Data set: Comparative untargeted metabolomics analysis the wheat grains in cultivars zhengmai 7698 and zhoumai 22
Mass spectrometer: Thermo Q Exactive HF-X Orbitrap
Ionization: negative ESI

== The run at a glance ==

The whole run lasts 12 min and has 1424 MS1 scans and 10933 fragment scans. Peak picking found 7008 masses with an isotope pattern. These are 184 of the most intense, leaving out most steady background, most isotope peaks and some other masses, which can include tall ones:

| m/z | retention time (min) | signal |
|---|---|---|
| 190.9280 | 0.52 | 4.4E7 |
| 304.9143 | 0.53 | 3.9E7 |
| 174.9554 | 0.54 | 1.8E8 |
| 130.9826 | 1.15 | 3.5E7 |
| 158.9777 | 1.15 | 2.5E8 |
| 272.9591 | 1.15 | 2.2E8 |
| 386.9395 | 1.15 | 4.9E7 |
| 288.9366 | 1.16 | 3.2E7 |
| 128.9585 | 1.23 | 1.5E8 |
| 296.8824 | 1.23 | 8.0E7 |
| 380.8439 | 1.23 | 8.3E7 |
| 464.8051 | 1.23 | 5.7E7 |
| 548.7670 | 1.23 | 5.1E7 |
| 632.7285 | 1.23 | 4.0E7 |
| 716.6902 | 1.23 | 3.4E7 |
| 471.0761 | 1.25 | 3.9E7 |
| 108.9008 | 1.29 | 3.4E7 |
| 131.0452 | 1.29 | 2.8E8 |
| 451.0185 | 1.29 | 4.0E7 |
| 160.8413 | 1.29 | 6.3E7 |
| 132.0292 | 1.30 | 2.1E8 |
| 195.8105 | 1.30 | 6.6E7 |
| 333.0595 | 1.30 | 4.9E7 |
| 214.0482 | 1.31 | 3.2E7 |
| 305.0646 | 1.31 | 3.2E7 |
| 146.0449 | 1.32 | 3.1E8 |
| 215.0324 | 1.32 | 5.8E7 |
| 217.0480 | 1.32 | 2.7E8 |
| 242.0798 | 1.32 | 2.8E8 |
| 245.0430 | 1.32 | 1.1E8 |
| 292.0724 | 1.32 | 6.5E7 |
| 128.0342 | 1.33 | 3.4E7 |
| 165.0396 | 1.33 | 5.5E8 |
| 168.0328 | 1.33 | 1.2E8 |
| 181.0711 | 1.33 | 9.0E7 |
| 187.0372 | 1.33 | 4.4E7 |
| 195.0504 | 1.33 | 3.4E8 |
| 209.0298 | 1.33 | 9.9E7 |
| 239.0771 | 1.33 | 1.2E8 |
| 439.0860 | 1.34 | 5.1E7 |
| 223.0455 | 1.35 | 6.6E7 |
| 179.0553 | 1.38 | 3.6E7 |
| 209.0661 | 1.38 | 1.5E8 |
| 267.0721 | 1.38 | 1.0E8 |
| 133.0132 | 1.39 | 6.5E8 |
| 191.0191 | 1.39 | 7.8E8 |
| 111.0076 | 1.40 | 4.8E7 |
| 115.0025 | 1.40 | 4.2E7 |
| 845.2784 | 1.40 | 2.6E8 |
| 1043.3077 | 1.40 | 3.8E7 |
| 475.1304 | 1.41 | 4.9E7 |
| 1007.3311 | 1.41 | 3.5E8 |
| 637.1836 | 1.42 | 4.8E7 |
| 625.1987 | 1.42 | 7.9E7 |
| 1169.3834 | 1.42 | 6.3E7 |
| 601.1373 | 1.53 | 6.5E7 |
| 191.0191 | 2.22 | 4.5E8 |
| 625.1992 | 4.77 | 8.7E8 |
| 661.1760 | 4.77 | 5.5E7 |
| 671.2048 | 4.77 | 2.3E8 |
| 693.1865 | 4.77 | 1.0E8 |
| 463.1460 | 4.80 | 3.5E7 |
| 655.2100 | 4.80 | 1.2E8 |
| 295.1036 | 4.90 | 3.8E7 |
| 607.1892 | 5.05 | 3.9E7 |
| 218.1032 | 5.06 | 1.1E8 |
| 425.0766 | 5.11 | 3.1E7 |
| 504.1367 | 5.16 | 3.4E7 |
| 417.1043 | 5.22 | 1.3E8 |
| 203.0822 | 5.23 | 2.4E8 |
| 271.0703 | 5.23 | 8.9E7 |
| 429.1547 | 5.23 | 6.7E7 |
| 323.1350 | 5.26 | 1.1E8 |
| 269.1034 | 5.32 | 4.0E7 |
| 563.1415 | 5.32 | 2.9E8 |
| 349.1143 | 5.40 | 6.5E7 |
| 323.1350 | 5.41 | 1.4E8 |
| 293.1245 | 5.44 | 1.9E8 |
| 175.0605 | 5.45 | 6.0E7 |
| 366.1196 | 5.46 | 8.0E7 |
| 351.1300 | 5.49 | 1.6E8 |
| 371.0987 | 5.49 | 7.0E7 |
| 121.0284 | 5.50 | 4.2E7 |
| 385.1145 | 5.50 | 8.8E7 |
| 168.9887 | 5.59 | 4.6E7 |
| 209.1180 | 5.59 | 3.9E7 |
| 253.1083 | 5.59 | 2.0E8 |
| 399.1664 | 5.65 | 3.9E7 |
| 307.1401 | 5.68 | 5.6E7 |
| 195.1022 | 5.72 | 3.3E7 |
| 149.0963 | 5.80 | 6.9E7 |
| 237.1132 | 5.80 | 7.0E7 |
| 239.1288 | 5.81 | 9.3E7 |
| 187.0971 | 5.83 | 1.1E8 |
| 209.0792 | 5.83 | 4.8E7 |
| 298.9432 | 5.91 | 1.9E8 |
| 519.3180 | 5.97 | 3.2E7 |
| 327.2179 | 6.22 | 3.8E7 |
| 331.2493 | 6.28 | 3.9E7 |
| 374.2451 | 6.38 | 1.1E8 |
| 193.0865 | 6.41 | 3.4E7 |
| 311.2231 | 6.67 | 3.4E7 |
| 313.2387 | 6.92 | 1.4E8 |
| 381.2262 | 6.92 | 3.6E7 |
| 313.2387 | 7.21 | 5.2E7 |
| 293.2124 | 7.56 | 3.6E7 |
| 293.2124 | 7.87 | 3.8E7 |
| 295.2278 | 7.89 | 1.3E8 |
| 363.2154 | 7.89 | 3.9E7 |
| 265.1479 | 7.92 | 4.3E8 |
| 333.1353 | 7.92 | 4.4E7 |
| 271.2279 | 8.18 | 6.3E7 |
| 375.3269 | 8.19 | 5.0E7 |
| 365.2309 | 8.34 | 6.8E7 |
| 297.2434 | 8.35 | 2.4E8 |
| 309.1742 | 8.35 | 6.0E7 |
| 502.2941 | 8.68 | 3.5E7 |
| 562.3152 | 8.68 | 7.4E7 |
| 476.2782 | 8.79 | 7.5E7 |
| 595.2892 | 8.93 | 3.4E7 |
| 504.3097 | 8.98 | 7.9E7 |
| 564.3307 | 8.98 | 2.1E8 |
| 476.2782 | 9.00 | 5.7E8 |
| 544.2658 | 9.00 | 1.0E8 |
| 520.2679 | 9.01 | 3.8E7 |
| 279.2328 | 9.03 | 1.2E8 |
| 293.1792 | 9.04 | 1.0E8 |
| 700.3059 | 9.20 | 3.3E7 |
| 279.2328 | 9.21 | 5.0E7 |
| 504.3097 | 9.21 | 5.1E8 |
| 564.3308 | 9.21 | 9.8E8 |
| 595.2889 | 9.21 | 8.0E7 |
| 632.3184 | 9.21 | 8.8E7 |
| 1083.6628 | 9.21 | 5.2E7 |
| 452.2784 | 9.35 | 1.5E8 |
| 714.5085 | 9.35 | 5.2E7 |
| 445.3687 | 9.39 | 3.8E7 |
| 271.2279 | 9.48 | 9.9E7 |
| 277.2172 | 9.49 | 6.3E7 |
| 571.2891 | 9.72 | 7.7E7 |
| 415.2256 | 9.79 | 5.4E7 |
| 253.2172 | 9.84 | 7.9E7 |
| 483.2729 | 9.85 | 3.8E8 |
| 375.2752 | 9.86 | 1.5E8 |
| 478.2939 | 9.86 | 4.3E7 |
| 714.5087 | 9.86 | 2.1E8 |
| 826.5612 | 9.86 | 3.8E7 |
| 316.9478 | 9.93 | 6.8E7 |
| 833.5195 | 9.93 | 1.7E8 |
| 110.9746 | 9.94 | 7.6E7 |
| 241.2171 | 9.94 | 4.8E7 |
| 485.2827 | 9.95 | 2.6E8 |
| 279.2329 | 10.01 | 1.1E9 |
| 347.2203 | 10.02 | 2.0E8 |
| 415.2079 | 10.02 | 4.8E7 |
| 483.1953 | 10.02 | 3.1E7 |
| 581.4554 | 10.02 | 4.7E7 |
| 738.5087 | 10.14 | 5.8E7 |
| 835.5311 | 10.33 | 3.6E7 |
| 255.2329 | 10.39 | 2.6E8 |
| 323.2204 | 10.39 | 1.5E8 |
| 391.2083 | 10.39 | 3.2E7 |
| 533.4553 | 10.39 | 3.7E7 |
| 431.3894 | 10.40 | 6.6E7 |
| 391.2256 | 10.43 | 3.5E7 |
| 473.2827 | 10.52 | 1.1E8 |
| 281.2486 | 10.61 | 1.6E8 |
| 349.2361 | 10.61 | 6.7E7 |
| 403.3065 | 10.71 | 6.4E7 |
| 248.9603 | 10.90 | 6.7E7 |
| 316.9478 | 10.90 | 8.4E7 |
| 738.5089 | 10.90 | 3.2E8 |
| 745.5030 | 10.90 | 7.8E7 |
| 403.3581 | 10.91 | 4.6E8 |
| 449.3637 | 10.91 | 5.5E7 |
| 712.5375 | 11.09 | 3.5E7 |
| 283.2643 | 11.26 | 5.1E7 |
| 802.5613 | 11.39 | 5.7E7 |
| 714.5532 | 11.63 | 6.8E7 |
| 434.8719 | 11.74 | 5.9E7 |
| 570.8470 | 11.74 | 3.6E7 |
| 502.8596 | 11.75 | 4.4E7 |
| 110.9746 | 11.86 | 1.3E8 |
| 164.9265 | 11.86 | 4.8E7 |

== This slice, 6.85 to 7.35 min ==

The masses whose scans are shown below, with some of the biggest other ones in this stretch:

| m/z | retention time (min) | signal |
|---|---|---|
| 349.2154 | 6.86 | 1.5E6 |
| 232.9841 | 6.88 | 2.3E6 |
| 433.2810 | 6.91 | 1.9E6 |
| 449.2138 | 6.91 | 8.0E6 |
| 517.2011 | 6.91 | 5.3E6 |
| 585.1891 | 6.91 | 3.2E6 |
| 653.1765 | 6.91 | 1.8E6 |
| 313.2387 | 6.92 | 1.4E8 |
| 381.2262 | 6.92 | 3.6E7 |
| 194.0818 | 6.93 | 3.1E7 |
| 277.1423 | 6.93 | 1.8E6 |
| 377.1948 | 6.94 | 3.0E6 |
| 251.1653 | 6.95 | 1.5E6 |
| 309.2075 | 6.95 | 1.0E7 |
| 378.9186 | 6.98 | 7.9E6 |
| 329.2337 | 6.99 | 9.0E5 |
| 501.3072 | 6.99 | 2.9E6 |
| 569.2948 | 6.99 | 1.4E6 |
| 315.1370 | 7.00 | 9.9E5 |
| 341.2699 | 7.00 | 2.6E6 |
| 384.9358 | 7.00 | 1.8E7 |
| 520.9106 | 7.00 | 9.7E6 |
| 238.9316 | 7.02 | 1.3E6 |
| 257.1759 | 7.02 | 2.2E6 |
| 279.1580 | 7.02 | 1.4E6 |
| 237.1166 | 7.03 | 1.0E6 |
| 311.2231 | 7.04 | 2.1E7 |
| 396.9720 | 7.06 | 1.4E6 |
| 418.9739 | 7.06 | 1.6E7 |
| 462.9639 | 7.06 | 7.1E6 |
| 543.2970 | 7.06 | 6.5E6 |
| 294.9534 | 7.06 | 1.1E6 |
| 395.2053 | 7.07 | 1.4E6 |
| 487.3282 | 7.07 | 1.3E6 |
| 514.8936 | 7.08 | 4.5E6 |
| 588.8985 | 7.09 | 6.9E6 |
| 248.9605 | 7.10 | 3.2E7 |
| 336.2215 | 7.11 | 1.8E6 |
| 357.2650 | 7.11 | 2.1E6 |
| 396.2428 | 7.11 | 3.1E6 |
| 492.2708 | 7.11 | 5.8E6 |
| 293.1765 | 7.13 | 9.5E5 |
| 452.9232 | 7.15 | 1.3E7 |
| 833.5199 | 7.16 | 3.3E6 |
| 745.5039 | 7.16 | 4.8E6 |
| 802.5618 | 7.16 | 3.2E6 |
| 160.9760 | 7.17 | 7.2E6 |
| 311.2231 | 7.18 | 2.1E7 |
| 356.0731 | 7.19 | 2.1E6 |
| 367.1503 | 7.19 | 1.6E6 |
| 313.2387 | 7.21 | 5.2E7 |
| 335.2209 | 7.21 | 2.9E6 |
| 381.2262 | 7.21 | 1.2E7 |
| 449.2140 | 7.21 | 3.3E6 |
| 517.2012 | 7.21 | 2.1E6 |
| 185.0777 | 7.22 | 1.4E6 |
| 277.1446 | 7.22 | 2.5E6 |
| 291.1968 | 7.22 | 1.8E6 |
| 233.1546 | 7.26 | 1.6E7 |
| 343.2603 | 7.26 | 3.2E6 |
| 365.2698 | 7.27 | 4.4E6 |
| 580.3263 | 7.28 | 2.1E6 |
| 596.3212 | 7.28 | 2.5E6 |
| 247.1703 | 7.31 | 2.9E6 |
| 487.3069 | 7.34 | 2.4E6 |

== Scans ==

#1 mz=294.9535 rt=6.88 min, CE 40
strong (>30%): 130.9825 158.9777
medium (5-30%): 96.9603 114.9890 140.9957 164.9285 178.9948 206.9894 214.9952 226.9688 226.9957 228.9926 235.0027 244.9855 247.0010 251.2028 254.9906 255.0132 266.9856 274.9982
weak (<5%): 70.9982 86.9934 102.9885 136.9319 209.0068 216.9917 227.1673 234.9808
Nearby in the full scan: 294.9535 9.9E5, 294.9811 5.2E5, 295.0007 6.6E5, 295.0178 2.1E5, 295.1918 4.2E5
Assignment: Reads as inorganic or metal-containing ion. A better scan would help confirm this. The spectrum may be mixed.

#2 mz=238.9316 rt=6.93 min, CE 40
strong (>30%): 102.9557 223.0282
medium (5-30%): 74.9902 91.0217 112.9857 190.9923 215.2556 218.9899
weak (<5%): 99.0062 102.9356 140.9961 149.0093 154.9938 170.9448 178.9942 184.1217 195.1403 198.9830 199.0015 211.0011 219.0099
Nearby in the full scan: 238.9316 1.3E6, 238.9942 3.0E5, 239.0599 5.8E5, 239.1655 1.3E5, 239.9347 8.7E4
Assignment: Reads as salt cluster ion (C3H3O6ClNa3-).

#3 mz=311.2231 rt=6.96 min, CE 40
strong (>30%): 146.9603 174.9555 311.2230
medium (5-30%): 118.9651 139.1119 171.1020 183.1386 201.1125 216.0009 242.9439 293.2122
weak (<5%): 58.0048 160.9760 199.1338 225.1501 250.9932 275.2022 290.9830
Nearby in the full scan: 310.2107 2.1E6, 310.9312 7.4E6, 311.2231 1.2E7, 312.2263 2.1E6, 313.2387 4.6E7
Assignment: Unassigned.

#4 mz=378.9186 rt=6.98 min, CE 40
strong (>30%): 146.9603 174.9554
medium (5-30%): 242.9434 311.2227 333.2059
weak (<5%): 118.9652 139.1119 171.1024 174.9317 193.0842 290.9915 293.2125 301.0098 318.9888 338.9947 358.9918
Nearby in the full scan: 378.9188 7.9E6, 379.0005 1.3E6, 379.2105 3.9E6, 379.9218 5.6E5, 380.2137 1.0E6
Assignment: Reads as inorganic or metal-containing ion.

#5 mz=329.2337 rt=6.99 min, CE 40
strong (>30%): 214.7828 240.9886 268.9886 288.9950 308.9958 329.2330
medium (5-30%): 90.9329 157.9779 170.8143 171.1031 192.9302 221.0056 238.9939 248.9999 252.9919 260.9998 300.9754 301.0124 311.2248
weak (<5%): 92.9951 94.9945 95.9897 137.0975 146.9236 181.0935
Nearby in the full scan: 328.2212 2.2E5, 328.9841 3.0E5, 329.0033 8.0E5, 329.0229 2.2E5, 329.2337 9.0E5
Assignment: Best ion formula, uncertain: C18H33O5-. A better scan would help confirm this. Much of the strong signal is not assigned to this ion. The spectrum may be mixed.

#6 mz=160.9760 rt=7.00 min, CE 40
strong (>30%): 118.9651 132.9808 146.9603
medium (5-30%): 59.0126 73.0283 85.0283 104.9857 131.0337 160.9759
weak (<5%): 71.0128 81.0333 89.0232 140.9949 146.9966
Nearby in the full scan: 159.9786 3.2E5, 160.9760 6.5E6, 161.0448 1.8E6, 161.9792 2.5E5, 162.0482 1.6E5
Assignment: Mass differences fit CO to 132.9808, C2H2O to 118.9651.

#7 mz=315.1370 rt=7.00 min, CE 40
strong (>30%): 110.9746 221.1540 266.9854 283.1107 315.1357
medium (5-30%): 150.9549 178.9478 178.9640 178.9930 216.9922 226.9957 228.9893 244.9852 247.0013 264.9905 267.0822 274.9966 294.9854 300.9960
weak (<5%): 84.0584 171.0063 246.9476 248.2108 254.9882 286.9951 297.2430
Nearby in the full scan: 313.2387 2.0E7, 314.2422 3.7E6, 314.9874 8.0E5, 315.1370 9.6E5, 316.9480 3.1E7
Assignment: Best ion formula, uncertain: C16H24ClO4-. This ion alone may not settle the call. The spectrum may be mixed.

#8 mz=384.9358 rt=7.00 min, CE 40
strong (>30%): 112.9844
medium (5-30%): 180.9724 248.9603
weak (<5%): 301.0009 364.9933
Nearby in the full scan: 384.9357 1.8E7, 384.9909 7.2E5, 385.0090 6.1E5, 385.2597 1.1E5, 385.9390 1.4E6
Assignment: Reads as salt cluster ion (C6O6F9Na2-).

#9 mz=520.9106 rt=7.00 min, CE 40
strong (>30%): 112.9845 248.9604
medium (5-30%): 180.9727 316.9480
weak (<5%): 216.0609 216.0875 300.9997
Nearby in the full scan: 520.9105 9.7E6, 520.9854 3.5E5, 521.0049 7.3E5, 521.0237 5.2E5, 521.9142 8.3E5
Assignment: Reads as inorganic or metal-containing ion.

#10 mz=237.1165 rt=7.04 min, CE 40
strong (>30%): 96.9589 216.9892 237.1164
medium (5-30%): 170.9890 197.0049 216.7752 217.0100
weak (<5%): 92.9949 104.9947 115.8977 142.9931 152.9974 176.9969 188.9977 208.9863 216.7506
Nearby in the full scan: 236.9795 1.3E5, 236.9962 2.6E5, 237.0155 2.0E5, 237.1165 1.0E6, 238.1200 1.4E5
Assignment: C10H21O4S-; most likely C10H22O4S as [M-H]-. No structure assigned. Class: Organic sulfuric acids and derivatives.
Ranked candidates for C10H22O4S [M-H]-: decyl hydrogen sulfate, CCCCCCCCCCOS(=O)(=O)O: 24%; decan-2-yl hydrogen sulfate, CCCCCCCCC(C)OS(=O)(=O)O: 3%; something else: 73%
Peak assignments: 96.9589 = HO4S-; 237.1164 = C10H21O4S- (precursor)

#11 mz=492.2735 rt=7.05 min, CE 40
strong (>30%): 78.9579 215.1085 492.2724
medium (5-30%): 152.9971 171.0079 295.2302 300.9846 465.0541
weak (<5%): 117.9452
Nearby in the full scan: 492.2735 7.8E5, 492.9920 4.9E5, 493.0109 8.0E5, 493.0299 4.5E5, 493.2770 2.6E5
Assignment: Best ion formula, uncertain: C23H43NO8P-. The spectrum may be mixed.
Ranked candidates for C23H44NO8P [M-H]-: CCCCCCC=CCCCCCCCC(=O)NCCOP(=O)(O)OCC(O)COC(C)=O: 22%; CCCC=CCCCCCCCC(=O)NCCOP(=O)(O)OCC(O)COC(=O)CCCC: 6%; CCCCC=CCCCCCCCC(=O)NCCOP(=O)(O)OCC(O)COC(=O)CCC: 5%; CCCCCC=CCCCCCCCC(=O)NCCOP(=O)(O)OCC(O)COC(=O)CC: 4%; CCCCC=CCCCCCCCC(=O)OCC(O)COP(=O)(O)OCCNC(=O)CCC: 4%; something else: 59%
Peak assignments: 78.9579 = O3P-; 492.2724 = C23H43NO8P- (precursor)

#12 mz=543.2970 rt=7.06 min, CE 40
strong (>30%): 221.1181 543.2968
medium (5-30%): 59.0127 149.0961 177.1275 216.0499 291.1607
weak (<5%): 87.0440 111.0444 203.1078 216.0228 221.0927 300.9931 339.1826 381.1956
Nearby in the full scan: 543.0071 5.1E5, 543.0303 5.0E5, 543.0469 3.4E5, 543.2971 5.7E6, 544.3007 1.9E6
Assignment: Unknown.

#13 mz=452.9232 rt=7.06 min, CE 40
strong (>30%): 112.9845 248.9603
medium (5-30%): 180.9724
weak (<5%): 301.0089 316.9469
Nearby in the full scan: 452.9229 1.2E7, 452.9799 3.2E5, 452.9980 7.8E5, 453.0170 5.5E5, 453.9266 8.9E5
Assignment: Reads as inorganic or metal-containing ion.

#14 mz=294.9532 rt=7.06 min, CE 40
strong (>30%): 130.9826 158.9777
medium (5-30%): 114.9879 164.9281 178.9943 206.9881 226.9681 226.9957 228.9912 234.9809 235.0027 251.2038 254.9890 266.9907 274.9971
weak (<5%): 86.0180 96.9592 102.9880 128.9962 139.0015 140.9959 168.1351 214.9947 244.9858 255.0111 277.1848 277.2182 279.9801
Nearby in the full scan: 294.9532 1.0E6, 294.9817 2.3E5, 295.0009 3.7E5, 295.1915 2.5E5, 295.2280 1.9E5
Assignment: Reads as inorganic or metal-containing ion. A better scan would help confirm this. The spectrum may be mixed.

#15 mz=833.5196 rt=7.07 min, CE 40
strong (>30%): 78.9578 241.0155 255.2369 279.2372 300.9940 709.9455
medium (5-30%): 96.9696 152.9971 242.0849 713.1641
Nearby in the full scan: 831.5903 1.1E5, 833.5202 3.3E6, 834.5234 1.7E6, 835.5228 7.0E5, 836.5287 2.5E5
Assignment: C43H78O13P-; most likely C43H79O13P as [M-H]-. No structure assigned.

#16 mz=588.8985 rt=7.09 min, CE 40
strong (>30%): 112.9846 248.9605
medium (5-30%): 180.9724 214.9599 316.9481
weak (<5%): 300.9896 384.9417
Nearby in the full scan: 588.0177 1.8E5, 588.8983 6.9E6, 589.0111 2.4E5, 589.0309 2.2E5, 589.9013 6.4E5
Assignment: Reads as inorganic or metal-containing ion.

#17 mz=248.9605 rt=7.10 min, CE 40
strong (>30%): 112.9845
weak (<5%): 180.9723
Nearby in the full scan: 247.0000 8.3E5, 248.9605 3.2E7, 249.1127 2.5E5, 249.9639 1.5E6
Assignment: Reads as salt cluster ion (C4O4F6Na-).

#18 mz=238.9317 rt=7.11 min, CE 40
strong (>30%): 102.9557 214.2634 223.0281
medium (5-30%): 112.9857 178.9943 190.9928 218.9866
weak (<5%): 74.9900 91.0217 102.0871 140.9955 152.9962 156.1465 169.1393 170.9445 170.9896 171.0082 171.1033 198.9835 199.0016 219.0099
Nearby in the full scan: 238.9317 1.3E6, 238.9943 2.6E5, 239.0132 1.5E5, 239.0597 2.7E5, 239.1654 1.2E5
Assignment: Reads as salt cluster ion (C3H3O6ClNa3-).

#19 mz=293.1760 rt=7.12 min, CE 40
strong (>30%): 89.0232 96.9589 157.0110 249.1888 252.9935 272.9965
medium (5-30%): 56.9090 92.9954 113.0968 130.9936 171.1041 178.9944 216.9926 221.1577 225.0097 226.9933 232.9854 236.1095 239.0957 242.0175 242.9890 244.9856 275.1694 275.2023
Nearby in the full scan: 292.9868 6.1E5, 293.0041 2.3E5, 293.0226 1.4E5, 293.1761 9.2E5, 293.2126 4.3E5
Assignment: Unknown. The spectrum may be mixed.

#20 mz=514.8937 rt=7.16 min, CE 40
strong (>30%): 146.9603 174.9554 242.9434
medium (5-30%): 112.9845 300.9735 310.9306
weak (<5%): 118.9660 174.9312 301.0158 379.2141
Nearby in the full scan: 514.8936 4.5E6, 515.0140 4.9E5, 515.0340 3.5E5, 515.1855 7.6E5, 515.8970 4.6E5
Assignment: Reads as inorganic or metal-containing ion. A better scan would help confirm this.

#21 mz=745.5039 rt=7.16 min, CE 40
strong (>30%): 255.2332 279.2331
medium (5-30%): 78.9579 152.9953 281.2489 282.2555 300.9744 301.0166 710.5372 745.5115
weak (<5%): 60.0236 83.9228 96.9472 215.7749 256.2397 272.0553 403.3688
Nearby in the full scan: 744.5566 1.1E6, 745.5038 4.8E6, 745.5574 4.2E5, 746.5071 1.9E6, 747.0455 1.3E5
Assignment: PG 16:0_18:2, C40H75O10P, [M-H]-; phosphatidylglycerol (or its isomer BMP) by its class-specific fragments. Double-bond positions are not determined.
Peak assignments: 78.9579 = O3P-; 152.9953 = C3H6O5P-

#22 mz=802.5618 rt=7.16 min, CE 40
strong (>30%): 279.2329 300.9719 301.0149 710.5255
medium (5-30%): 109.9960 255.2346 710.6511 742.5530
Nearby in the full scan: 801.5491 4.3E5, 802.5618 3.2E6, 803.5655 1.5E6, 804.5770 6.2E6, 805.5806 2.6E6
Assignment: Best ion formula, uncertain: C43H81NO10P-. A better scan would help confirm this.

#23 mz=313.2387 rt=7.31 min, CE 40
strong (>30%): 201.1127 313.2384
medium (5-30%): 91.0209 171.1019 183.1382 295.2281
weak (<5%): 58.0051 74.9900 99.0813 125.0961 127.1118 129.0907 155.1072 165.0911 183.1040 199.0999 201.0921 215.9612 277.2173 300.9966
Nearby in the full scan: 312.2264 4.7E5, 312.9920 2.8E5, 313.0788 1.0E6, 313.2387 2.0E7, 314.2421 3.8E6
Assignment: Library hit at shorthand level: FA 18:1;O2 | C18H34O4 | [M-H]-. Compound class: fatty acid.
Peak assignments: 125.0961 = C8H13O-; 127.1118 = C8H15O-; 129.0907 = C7H13O2-; 155.1072 = C9H15O2-; 165.0911 = C10H13O2-; 171.1019 = C9H15O3-; 183.1382 = C11H19O2-; 201.1127 = C10H17O4-; 313.2384 = C18H33O4- (precursor)

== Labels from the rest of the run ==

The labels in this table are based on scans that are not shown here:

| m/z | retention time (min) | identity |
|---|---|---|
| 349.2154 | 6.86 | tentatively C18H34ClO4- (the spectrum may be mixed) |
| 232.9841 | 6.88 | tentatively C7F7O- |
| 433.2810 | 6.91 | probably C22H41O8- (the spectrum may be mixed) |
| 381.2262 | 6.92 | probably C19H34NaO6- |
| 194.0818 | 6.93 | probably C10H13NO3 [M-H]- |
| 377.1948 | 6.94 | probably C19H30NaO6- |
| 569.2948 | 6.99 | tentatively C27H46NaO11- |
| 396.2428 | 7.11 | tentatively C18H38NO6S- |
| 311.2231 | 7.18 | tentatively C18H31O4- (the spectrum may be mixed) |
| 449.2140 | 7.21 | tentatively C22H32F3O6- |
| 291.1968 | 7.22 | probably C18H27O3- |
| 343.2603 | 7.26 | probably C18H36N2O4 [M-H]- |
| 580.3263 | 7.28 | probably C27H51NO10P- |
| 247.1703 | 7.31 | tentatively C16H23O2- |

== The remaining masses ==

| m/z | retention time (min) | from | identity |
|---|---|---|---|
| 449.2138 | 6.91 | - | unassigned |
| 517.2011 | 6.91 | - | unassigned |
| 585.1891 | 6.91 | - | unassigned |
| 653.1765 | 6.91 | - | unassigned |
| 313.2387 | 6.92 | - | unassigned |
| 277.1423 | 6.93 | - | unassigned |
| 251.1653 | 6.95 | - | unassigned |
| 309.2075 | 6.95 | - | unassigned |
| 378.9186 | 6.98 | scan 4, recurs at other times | probably an inorganic or metal-containing ion (perhaps background, or a peak's tail) |
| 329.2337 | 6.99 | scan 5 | tentatively C18H33O5- (the spectrum may be mixed) |
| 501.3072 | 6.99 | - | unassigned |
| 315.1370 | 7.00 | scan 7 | tentatively C16H24ClO4- (the spectrum may be mixed) |
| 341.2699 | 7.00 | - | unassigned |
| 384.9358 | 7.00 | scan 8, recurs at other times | probably a salt cluster ion (perhaps background, or a peak's tail) |
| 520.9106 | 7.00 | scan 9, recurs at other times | probably an inorganic or metal-containing ion (perhaps background, or a peak's tail) |
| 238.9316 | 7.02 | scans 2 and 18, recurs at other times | probably a salt cluster ion (perhaps background, or a peak's tail) |
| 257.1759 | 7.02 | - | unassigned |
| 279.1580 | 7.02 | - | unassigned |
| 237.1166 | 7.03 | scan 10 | probably C10H22O4S [M-H]- |
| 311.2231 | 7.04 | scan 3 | unassigned |
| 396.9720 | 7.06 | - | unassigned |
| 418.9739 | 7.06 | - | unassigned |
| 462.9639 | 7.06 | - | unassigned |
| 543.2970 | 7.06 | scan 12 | unassigned |
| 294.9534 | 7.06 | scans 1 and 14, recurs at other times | probably an inorganic or metal-containing ion (perhaps background, or a peak's tail) |
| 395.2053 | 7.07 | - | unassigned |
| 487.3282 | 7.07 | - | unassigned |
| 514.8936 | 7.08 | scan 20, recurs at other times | probably an inorganic or metal-containing ion (perhaps background, or a peak's tail) |
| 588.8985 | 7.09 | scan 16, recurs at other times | probably an inorganic or metal-containing ion (perhaps background, or a peak's tail) |
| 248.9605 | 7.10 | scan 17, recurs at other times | probably a salt cluster ion (perhaps background, or a peak's tail) |
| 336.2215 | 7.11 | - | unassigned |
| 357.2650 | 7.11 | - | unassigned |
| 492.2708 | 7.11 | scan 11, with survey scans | probably an isotope peak of 491.2669, and not the ion that its scan alone suggests |
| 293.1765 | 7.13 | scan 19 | unassigned |
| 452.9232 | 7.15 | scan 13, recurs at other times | probably an inorganic or metal-containing ion (perhaps background, or a peak's tail) |
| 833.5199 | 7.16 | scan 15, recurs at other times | probably C43H79O13P [M-H]- (perhaps background, or a peak's tail) |
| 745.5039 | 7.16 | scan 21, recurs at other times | PG 16:0_18:2 or its isomer BMP, C40H75O10P [M-H]- (perhaps background, or a peak's tail) |
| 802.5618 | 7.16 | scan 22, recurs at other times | tentatively C43H81NO10P- (perhaps background, or a peak's tail) |
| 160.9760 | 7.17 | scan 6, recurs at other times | unassigned (perhaps background, or a peak's tail) |
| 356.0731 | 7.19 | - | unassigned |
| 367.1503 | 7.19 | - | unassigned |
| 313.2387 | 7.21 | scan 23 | putatively FA 18:1;O2, C18H34O4 [M-H]- |
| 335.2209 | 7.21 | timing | probably [M+Na-2H]- of the molecule that gives 313.2387 (putatively FA 18:1;O2) |
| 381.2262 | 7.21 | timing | probably [M-H+HCOONa]- of the molecule that gives 313.2387 (putatively FA 18:1;O2) |
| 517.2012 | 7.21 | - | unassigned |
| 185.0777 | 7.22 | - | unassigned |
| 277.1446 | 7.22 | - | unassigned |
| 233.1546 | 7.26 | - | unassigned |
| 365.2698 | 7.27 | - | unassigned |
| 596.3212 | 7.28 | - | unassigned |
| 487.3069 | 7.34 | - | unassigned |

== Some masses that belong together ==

- At 7.21 min, 3 masses probably come from one molecule, putatively FA 18:1;O2 (C18H34O4): 313.2387 [M-H]-, 335.2209 [M+Na-2H]- and 381.2262 [M-H+HCOONa]-.